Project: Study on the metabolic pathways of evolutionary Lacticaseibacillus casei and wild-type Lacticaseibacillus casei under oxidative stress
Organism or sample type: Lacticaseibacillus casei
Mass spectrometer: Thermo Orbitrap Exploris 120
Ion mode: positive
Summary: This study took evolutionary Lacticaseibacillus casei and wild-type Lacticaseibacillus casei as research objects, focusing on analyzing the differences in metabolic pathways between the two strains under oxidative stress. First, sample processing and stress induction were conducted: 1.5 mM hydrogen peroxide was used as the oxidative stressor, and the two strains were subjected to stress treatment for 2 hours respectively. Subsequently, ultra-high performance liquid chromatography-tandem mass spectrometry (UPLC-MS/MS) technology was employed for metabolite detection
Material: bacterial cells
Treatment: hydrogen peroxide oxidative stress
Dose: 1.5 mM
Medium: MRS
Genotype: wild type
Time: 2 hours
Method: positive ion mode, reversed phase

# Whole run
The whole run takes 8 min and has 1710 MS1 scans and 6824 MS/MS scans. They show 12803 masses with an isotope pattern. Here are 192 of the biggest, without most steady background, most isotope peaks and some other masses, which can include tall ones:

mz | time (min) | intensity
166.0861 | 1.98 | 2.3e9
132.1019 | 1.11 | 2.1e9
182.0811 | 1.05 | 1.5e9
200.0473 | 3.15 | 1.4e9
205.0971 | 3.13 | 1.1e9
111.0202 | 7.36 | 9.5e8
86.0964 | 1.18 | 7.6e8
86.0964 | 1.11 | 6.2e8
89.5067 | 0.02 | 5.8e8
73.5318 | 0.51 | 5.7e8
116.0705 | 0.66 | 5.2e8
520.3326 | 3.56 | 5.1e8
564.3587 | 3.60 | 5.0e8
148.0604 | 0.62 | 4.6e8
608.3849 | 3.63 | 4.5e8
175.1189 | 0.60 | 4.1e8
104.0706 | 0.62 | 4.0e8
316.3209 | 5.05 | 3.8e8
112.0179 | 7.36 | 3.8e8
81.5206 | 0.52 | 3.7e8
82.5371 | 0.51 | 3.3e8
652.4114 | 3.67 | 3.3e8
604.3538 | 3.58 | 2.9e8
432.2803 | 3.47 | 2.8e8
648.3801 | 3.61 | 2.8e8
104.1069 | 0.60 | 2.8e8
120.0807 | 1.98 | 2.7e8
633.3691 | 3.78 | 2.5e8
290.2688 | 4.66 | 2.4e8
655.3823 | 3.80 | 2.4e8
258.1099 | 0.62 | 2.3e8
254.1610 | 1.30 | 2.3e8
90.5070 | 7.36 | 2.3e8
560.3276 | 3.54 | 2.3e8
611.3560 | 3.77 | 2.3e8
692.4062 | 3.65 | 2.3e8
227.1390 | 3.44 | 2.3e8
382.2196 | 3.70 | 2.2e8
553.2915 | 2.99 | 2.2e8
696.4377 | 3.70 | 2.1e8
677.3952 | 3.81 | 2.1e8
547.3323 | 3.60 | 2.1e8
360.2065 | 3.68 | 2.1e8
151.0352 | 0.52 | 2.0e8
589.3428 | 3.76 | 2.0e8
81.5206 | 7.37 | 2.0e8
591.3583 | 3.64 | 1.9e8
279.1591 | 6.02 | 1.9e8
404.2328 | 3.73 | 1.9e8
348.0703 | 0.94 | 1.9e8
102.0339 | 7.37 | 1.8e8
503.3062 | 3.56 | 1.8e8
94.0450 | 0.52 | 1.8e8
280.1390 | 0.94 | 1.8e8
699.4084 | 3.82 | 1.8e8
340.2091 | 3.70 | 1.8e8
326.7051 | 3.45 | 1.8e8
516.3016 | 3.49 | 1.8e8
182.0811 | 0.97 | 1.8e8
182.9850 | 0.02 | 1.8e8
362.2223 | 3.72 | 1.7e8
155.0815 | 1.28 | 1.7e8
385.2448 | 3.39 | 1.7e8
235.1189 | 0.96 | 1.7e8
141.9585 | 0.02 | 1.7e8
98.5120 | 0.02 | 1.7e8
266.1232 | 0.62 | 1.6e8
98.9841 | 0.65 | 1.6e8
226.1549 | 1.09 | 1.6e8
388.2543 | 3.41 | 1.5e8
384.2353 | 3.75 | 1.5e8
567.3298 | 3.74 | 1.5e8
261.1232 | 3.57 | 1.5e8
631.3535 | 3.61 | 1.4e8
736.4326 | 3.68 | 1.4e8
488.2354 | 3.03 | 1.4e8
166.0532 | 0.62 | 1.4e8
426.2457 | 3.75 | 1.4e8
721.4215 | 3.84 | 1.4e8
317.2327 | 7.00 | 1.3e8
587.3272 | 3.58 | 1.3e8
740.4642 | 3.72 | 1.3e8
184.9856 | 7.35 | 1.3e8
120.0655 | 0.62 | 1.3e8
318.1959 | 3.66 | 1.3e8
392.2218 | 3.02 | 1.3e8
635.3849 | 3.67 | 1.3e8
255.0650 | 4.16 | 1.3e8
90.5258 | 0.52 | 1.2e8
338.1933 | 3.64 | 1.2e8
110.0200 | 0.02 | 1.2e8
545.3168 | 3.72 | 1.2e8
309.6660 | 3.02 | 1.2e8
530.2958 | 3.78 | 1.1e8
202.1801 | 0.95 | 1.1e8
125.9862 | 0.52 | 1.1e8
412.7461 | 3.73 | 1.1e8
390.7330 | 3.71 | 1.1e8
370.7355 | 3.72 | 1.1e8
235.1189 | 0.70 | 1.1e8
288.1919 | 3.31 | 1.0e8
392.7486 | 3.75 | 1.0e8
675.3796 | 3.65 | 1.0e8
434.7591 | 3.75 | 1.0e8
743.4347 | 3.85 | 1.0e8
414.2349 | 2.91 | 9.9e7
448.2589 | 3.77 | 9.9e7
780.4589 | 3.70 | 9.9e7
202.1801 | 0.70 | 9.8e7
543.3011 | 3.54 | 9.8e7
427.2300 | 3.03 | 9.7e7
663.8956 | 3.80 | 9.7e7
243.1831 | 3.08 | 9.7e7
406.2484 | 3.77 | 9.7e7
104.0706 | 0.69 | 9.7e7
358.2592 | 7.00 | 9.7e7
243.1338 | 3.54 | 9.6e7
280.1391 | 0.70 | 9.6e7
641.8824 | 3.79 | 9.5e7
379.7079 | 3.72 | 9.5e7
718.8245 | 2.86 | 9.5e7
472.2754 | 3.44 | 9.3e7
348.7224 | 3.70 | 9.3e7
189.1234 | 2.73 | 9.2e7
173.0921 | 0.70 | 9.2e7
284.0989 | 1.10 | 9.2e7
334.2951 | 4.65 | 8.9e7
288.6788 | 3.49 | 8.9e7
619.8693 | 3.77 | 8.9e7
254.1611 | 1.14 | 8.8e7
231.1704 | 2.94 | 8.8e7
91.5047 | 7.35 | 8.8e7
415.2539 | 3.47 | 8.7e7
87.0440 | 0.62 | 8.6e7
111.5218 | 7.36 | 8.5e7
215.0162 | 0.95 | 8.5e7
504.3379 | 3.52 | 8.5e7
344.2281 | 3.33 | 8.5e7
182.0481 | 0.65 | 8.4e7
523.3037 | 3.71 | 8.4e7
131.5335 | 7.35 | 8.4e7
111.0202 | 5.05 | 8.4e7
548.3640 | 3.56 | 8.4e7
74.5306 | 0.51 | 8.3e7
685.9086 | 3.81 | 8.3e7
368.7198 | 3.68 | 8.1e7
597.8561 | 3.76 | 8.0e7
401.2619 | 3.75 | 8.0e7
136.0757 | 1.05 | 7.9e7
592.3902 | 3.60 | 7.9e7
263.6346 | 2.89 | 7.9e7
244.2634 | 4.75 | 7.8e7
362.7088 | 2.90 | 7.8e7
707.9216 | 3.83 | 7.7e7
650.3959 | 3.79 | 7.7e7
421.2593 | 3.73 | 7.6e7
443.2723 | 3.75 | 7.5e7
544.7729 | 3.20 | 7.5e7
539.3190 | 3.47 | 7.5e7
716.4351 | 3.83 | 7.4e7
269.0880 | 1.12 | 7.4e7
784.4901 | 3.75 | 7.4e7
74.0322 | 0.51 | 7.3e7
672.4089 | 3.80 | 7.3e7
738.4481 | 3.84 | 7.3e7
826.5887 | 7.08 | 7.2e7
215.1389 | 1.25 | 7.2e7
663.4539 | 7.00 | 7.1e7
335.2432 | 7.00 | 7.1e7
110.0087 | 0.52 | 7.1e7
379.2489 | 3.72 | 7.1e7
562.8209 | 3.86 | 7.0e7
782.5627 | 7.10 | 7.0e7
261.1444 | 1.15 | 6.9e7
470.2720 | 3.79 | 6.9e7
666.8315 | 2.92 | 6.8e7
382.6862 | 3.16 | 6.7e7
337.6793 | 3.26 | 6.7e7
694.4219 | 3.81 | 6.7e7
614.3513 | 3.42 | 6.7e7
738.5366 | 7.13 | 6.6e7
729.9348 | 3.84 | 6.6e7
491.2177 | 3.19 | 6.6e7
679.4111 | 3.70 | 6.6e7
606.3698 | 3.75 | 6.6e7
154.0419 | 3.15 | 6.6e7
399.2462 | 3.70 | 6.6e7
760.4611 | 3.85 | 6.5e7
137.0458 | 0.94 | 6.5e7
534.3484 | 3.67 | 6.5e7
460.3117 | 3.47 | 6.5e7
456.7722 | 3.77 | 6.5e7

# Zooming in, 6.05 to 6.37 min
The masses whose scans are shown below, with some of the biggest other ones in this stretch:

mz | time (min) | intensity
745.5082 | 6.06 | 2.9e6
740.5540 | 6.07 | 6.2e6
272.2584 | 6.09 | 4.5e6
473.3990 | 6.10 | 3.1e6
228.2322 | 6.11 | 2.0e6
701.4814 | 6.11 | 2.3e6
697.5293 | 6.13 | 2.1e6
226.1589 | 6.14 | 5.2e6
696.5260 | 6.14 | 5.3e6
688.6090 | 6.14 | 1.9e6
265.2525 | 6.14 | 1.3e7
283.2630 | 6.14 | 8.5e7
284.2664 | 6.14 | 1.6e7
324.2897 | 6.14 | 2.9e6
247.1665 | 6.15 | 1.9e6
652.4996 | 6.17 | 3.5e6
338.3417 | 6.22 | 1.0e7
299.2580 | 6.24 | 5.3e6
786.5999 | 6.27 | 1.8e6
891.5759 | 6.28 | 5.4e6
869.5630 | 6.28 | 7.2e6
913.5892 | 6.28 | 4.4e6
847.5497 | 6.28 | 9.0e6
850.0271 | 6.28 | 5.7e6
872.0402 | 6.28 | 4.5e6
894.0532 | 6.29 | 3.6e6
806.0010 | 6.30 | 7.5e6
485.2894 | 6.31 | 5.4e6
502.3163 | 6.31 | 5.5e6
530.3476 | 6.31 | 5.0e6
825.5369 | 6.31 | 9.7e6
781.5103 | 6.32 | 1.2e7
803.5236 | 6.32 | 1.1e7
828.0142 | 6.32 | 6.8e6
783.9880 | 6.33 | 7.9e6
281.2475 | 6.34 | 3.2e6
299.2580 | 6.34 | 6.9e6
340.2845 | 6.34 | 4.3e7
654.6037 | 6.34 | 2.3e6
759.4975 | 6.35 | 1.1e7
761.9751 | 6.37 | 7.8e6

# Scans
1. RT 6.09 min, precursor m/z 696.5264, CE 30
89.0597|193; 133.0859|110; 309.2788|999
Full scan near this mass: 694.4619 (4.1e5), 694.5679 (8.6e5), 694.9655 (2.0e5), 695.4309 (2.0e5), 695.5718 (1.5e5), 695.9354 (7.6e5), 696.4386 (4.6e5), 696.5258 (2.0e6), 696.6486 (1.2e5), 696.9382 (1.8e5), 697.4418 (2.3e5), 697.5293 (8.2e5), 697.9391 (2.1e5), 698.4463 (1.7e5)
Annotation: Tentatively CCCCCCCCC=CCCCCCCCC(=O)OCCOCCOCCOCCOCCOCCOCCOCCOCCO or a related isomer (C36H70O11, [M+NH4]+). Confidence 0.65. Likely class: Fatty Acyls.
Peaks: 89.0597 C4H9O2+; 133.0859 C6H13O3+; 309.2788 C20H37O2+

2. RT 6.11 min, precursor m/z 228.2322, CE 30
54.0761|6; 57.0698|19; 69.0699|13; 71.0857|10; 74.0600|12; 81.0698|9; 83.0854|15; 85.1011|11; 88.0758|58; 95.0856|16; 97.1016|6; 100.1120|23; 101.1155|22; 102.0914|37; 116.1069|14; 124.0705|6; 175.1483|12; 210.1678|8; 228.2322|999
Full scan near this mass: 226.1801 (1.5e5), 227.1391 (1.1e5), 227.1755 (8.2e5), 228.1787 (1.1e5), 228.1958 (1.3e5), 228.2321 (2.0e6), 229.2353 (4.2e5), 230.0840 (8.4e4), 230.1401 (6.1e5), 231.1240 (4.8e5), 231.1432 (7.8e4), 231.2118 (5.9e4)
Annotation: [M+H]+ of C14H29NO; probably Tetradecanamide, CCCCCCCCCCCCCC(N)=O or a near isomer. Confidence 0.77. Likely class: Fatty Acyls.
Peaks: 57.0698 C4H9+; 69.0699 C5H9+; 71.0857 C5H11+; 74.0600 C3H8NO+; 81.0698 C6H9+; 83.0854 C6H11+; 85.1011 C6H13+; 88.0758 C4H10NO+; 95.0856 C7H11+; 97.1016 C7H13+; 100.1120 C6H14N+; 102.0914 C5H12NO+; 116.1069 C6H14NO+; 228.2322 C14H30NO+ precursor

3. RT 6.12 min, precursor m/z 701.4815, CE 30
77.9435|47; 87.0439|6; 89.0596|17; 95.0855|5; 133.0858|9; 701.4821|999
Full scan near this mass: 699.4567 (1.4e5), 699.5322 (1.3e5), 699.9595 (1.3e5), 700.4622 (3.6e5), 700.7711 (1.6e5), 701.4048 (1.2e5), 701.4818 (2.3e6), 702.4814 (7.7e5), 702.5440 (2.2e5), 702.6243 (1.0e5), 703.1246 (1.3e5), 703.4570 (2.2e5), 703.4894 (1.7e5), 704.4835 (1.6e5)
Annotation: Ion formula C36H70NaO11+; adduct and structure open. Another ion of the same compound would help confirm this.

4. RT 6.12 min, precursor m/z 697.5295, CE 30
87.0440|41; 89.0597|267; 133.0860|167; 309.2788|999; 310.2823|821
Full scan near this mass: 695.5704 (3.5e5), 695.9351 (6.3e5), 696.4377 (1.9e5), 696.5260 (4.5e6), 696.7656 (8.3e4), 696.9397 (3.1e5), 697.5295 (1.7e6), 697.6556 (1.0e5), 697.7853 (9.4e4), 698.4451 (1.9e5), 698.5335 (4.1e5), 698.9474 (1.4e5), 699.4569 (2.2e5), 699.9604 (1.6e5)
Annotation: Tentatively CCCCCCCCC=CCCCCCCCC(=O)OCCOCCOCCOCCOCCOCCOCCOCCOCCO or a related isomer (C36H70O11, [M+NH4]+). Confidence 0.60. Likely class: Fatty Acyls. The selected precursor is its M+1 isotope peak.

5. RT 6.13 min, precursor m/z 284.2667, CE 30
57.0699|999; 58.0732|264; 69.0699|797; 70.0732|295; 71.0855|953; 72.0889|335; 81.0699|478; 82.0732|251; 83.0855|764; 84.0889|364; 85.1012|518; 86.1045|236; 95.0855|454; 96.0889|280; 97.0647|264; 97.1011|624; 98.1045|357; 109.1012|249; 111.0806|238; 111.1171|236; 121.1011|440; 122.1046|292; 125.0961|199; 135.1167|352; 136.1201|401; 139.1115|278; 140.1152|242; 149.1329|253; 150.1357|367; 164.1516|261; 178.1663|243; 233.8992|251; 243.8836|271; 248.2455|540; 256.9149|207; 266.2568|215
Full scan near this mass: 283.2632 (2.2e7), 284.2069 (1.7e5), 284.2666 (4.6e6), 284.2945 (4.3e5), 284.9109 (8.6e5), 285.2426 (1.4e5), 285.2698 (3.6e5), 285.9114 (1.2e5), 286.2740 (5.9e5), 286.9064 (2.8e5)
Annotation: Ion formula C18H35O2+; adduct and structure open. The selected precursor is its M+1 isotope peak. Confidence 0.97.

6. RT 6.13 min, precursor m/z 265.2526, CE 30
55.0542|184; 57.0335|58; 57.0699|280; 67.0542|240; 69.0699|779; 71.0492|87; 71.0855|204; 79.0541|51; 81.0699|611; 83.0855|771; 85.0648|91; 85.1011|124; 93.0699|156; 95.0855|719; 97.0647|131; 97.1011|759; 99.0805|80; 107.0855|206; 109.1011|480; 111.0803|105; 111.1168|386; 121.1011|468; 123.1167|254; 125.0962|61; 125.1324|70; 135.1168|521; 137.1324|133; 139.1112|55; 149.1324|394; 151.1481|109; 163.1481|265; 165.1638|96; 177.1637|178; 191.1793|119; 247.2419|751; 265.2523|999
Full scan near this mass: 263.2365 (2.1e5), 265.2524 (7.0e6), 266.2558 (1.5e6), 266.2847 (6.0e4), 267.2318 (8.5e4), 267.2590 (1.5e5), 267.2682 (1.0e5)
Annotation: Ion formula C18H33O+; adduct and structure open. Confidence 1.00. Likely class: Fatty Acyls.
Peaks: 55.0542 C4H7+; 57.0335 C3H5O+; 57.0699 C4H9+; 67.0542 C5H7+; 69.0699 C5H9+; 71.0492 C4H7O+; 71.0855 C5H11+; 79.0541 C6H7+; 81.0699 C6H9+; 83.0855 C6H11+; 85.0648 C5H9O+; 85.1011 C6H13+; 93.0699 C7H9+; 95.0855 C7H11+; 97.0647 C6H9O+; 97.1011 C7H13+; 99.0805 C6H11O+; 107.0855 C8H11+; 109.1011 C8H13+; 111.0803 C7H11O+; 111.1168 C8H15+; 121.1011 C9H13+; 123.1167 C9H15+; 125.0962 C8H13O+; 125.1324 C9H17+; 135.1168 C10H15+; 137.1324 C10H17+; 139.1112 C9H15O+; 149.1324 C11H17+; 151.1481 C11H19+; 163.1481 C12H19+; 165.1638 C12H21+; 177.1637 C13H21+ loss of C5H12O; 191.1793 C14H23+ loss of C4H10O; 247.2419 C18H31+ loss of H2O; 265.2523 C18H33O+ precursor

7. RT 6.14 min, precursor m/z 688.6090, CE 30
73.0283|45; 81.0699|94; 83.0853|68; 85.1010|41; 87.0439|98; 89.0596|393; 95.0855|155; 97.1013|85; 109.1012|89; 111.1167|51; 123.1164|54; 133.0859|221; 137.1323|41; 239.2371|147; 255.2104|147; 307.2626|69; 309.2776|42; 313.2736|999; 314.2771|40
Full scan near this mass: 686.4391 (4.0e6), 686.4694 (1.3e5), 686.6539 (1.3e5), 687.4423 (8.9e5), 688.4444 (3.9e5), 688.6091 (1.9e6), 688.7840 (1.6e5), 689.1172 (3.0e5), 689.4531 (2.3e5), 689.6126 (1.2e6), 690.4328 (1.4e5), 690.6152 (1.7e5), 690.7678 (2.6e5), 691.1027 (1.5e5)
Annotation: Ion formula probably C40H82NO7+. Confidence 0.64.
Ranked candidates for C40H78O7 [M+NH4]+: CCCCCCCCCCCCCCCC(=O)OCC(COCCOCCOC)OC(=O)CCCCCCCCCCCCCCC, p=0.09; CCCCCCCCCCCCCCCCCC(=O)OCC(O)COCC(O)COC(=O)CCCCCCCCCCCCCCC (in silico), p=0.04; CCCCCCCCCCCCCCCCCC(=O)OCC(CO)OC(CO)COC(=O)CCCCCCCCCCCCCCC, p=0.04; other, p=0.83
Peaks: 73.0283 C3H5O2+; 81.0699 C6H9+; 83.0853 C6H11+; 85.1010 C6H13+; 87.0439 C4H7O2+; 95.0855 C7H11+; 97.1013 C7H13+; 109.1012 C8H13+; 111.1167 C8H15+; 123.1164 C9H15+; 137.1323 C10H17+; 239.2371 C16H31O+; 255.2104 C19H27+; 307.2626 C20H35O2+; 313.2736 C19H37O3+

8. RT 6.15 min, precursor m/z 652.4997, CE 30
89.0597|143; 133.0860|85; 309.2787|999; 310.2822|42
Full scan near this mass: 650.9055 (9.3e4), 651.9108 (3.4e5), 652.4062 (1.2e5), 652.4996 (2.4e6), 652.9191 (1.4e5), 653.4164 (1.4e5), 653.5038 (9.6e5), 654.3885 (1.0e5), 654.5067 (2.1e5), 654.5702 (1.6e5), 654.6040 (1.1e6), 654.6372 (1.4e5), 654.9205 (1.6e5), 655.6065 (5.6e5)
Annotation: Tentatively CCCCCCCCC=CCCCCCCCC(=O)OCCOCCOCCOCCOCCOCCOCCOCCO or a related isomer (C34H66O10, [M+NH4]+). Confidence 0.59.
Peaks: 309.2787 C20H37O2+

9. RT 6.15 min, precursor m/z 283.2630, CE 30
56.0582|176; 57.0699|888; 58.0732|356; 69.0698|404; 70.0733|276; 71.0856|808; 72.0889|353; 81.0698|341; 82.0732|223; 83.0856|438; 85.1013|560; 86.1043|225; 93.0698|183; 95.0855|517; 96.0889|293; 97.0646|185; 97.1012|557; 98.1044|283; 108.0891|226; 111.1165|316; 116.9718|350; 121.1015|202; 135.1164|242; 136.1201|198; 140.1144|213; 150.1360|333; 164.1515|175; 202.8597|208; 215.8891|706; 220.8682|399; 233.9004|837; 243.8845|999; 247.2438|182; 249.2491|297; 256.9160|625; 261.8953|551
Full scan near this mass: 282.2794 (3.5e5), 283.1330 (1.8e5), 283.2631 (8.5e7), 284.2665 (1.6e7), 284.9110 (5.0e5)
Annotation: Likely formula C18H34O2 ([M+H]+, ion C18H35O2+). Some main peaks are unassigned, so the spectrum may be mixed.

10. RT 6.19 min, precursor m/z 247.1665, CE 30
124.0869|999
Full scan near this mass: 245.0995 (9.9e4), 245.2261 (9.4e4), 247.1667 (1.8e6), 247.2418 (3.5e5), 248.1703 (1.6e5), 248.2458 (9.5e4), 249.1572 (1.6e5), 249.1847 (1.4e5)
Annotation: Ion formula C12H19N6+; adduct and structure open. Confidence 0.98.
Peaks: 124.0869 C6H10N3+

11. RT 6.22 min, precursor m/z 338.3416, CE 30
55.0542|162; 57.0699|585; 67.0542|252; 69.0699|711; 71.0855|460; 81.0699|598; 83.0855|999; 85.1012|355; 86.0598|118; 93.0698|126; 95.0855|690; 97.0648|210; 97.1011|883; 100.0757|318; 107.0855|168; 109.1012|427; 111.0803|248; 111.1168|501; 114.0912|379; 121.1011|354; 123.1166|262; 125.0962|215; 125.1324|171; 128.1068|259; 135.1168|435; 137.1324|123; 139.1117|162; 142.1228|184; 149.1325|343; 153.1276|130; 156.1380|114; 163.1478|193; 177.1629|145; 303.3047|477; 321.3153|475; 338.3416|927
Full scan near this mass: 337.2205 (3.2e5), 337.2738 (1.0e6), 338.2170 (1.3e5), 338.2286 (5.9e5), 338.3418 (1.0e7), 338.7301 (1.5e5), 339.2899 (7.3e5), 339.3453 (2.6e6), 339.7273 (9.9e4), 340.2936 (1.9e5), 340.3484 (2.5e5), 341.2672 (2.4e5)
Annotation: Likely formula C22H43NO ([M+H]+, ion C22H44NO+). Confidence 0.96. Likely class: Fatty Acyls.
Peaks: 55.0542 C4H7+; 57.0699 C4H9+; 67.0542 C5H7+; 69.0699 C5H9+; 71.0855 C5H11+; 81.0699 C6H9+; 83.0855 C6H11+; 85.1012 C6H13+; 86.0598 C4H8NO+; 93.0698 C7H9+; 95.0855 C7H11+; 97.0648 C6H9O+; 97.1011 C7H13+; 100.0757 C5H10NO+; 107.0855 C8H11+; 109.1012 C8H13+; 111.0803 C7H11O+; 111.1168 C8H15+; 114.0912 C6H12NO+; 121.1011 C9H13+; 123.1166 C9H15+; 125.0962 C8H13O+; 125.1324 C9H17+; 128.1068 C7H14NO+; 135.1168 C10H15+; 137.1324 C10H17+; 139.1117 C9H15O+; 142.1228 C8H16NO+; 149.1325 C11H17+; 153.1276 C10H17O+; 156.1380 C9H18NO+; 163.1478 C12H19+; 177.1629 C13H21+; 303.3047 C22H39+ loss of H2O + NH3; 321.3153 C22H41O+ loss of NH3; 338.3416 C22H44NO+ precursor

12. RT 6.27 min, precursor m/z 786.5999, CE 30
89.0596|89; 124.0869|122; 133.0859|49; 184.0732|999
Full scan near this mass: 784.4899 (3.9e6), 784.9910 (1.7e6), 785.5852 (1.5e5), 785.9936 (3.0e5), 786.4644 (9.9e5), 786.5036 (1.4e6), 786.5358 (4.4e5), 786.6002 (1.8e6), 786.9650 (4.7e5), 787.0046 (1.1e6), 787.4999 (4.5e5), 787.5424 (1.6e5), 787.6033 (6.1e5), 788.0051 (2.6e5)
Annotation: Ion formula C44H85NO8P+; adduct and structure open. Confidence 1.00.
Peaks: 184.0732 C5H15NO4P+

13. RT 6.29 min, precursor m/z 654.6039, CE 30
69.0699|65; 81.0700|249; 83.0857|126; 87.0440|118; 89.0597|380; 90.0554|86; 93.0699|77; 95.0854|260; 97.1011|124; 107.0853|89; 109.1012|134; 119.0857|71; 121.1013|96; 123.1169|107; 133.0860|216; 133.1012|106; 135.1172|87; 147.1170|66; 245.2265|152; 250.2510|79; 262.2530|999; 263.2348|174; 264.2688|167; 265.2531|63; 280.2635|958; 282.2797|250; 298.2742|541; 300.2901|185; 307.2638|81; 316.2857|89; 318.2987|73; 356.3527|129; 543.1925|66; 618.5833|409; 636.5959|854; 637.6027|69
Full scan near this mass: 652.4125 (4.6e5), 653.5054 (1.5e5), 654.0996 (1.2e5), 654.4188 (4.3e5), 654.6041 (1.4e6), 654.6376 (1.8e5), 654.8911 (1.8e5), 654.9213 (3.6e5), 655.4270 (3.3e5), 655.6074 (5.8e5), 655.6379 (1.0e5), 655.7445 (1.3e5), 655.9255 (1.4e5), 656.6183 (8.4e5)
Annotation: Likely formula C40H79NO5 ([M+H]+, ion C40H80NO5+). Confidence 0.95. Likely class: Sphingolipids.
Peaks: 69.0699 C5H9+; 81.0700 C6H9+; 83.0857 C6H11+; 87.0440 C4H7O2+; 90.0554 C3H8NO2+; 93.0699 C7H9+; 95.0854 C7H11+; 97.1011 C7H13+; 107.0853 C8H11+; 109.1012 C8H13+; 119.0857 C9H11+; 121.1013 C9H13+; 123.1169 C9H15+; 133.1012 C10H13+; 135.1172 C10H15+; 147.1170 C11H15+; 245.2265 C18H29+; 262.2530 C18H32N+; 264.2688 C18H34N+; 265.2531 C18H33O+; 280.2635 C18H34NO+; 282.2797 C18H36NO+; 298.2742 C18H36NO2+; 300.2901 C18H38NO2+; 307.2638 C20H35O2+; 356.3527 C22H46NO2+; 618.5833 C40H76NO3+ loss of 2 H2O

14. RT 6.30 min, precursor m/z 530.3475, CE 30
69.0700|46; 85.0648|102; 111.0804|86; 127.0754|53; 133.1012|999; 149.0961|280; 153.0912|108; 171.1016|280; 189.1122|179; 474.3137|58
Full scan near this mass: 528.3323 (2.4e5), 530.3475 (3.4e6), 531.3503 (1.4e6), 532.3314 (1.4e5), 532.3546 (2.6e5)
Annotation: Ion formula C31H48NO6+; adduct and structure open. Confidence 0.97. Likely class: Benzene and substituted derivatives.
Peaks: 69.0700 C5H9+; 85.0648 C5H9O+; 111.0804 C7H11O+; 127.0754 C7H11O2+; 133.1012 C10H13+; 149.0961 C10H13O+; 153.0912 C9H13O2+; 171.1016 C9H15O3+; 189.1122 C9H17O4+

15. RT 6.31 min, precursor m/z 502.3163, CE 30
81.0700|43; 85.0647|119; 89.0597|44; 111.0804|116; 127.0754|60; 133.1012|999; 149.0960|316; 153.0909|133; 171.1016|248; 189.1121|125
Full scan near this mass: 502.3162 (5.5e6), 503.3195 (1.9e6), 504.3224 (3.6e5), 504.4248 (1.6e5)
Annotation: Likely CCCc1ccc(C2OC(C(O)CO)C3OC(c4ccc(CCC)cc4)OC(CCC)C3O2)cc1 (C29H40O6, [M+NH4]+). Confidence 0.80. Likely class: Benzene and substituted derivatives.
Ranked candidates for C29H40O6 [M+NH4]+: CCCc1ccc(C2OC(C(O)CO)C3OC(c4ccc(CCC)cc4)OC(CCC)C3O2)cc1, p=0.80; other, p=0.20
Peaks: 81.0700 C6H9+; 85.0647 C5H9O+; 111.0804 C7H11O+; 127.0754 C7H11O2+; 133.1012 C10H13+; 149.0960 C10H13O+; 153.0909 C9H13O2+; 171.1016 C9H15O3+; 189.1121 C9H17O4+

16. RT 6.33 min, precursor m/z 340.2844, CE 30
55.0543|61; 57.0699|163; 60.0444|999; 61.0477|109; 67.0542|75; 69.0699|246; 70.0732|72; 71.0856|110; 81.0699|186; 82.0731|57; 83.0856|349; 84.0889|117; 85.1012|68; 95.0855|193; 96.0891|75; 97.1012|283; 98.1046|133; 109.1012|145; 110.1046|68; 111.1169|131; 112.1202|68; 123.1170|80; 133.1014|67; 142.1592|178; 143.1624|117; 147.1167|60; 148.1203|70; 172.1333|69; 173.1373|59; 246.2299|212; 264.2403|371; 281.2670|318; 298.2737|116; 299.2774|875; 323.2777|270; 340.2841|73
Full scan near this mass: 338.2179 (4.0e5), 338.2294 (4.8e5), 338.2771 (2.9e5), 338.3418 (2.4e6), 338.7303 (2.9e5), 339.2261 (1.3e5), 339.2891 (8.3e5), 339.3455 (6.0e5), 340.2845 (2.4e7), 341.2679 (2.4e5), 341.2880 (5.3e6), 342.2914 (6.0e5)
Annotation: Likely formula C20H37NO3 ([M+H]+, ion C20H38NO3+). Confidence 0.78.
Peaks: 55.0543 C4H7+; 57.0699 C4H9+; 60.0444 C2H6NO+; 67.0542 C5H7+; 69.0699 C5H9+; 71.0856 C5H11+; 81.0699 C6H9+; 83.0856 C6H11+; 85.1012 C6H13+; 95.0855 C7H11+; 97.1012 C7H13+; 109.1012 C8H13+; 111.1169 C8H15+; 123.1170 C9H15+; 133.1014 C10H13+; 142.1592 C9H20N+; 147.1167 C11H15+; 172.1333 C9H18NO2+; 298.2737 C18H36NO2+ loss of C2H2O; 340.2841 C20H38NO3+ precursor

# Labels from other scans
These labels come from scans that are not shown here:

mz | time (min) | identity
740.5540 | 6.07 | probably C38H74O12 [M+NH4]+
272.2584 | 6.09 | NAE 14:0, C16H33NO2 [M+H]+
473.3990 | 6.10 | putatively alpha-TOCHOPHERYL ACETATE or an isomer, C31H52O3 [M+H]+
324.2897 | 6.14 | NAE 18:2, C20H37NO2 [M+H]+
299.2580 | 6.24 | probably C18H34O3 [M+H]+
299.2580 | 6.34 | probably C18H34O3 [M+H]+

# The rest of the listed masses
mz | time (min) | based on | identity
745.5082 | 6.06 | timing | probably [M+Na]+ of the molecule that gives 740.5540 (C38H74O12)
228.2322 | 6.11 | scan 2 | likely Tetradecanamide or an isomer, C14H29NO [M+H]+, usually a lab contaminant
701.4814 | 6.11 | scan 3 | probably C36H70NaO11+
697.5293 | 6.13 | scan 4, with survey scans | probably an isotope peak of 696.5260
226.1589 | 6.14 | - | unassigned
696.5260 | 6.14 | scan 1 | tentatively CCCCCCCCC=CCCCCCCCC(=O)OCCOCCOCCOCCOCCOCCOCCOCCOCCO or an isomer, C36H70O11 [M+NH4]+, usually a lab contaminant
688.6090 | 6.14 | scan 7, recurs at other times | tentatively C40H82NO7+ (perhaps background, or a peak's tail)
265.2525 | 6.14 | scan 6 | C18H33O+
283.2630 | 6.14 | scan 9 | probably C18H34O2 [M+H]+ (the spectrum may be mixed)
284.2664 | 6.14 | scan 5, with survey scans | probably an isotope peak of 283.2630
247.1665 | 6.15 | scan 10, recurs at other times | C12H19N6+ (perhaps background, or a peak's tail)
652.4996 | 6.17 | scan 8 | tentatively CCCCCCCCC=CCCCCCCCC(=O)OCCOCCOCCOCCOCCOCCOCCOCCO or an isomer, C34H66O10 [M+NH4]+, usually a lab contaminant
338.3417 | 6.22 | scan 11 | probably C22H43NO [M+H]+
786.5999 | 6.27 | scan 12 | C44H85NO8P+
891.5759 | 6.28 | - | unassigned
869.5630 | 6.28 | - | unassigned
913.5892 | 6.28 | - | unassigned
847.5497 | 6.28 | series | probably an ethoxylated polymer, one of a series with steps of C2H4O
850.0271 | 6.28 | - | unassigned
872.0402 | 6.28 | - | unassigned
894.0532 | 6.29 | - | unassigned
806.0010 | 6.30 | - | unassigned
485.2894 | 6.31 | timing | probably [M+H]+ of the molecule that gives 502.3163 (C29H40O6)
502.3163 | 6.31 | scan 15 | likely CCCc1ccc(C2OC(C(O)CO)C3OC(c4ccc(CCC)cc4)OC(CCC)C3O2)cc1, C29H40O6 [M+NH4]+
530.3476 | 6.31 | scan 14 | C31H48NO6+
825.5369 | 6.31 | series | probably an ethoxylated polymer, one of a series with steps of C2H4O
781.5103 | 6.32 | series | probably an ethoxylated polymer, one of a series with steps of C2H4O
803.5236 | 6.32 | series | probably an ethoxylated polymer, one of a series with steps of C2H4O
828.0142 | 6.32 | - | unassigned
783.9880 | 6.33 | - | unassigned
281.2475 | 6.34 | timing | probably [M+H-H2O]+ of the molecule that gives 299.2580 (C18H34O3)
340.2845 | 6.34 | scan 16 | probably C20H37NO3 [M+H]+
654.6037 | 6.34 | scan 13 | probably C40H79NO5 [M+H]+
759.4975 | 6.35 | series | probably an ethoxylated polymer, one of a series with steps of C2H4O
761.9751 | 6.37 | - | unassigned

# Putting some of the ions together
- At 6.07 min, 2 masses probably come from one molecule, C38H74O12: 740.5540 [M+NH4]+ and 745.5082 [M+Na]+.
- At 6.31 min, 2 masses probably come from one molecule, likely CCCc1ccc(C2OC(C(O)CO)C3OC(c4ccc(CCC)cc4)OC(CCC)C3O2)cc1 (C29H40O6): 502.3163 [M+NH4]+ and 485.2894 [M+H]+.
- At 6.34 min, 2 masses probably come from one molecule, C18H34O3: 299.2580 [M+H]+ and 281.2475 [M+H-H2O]+.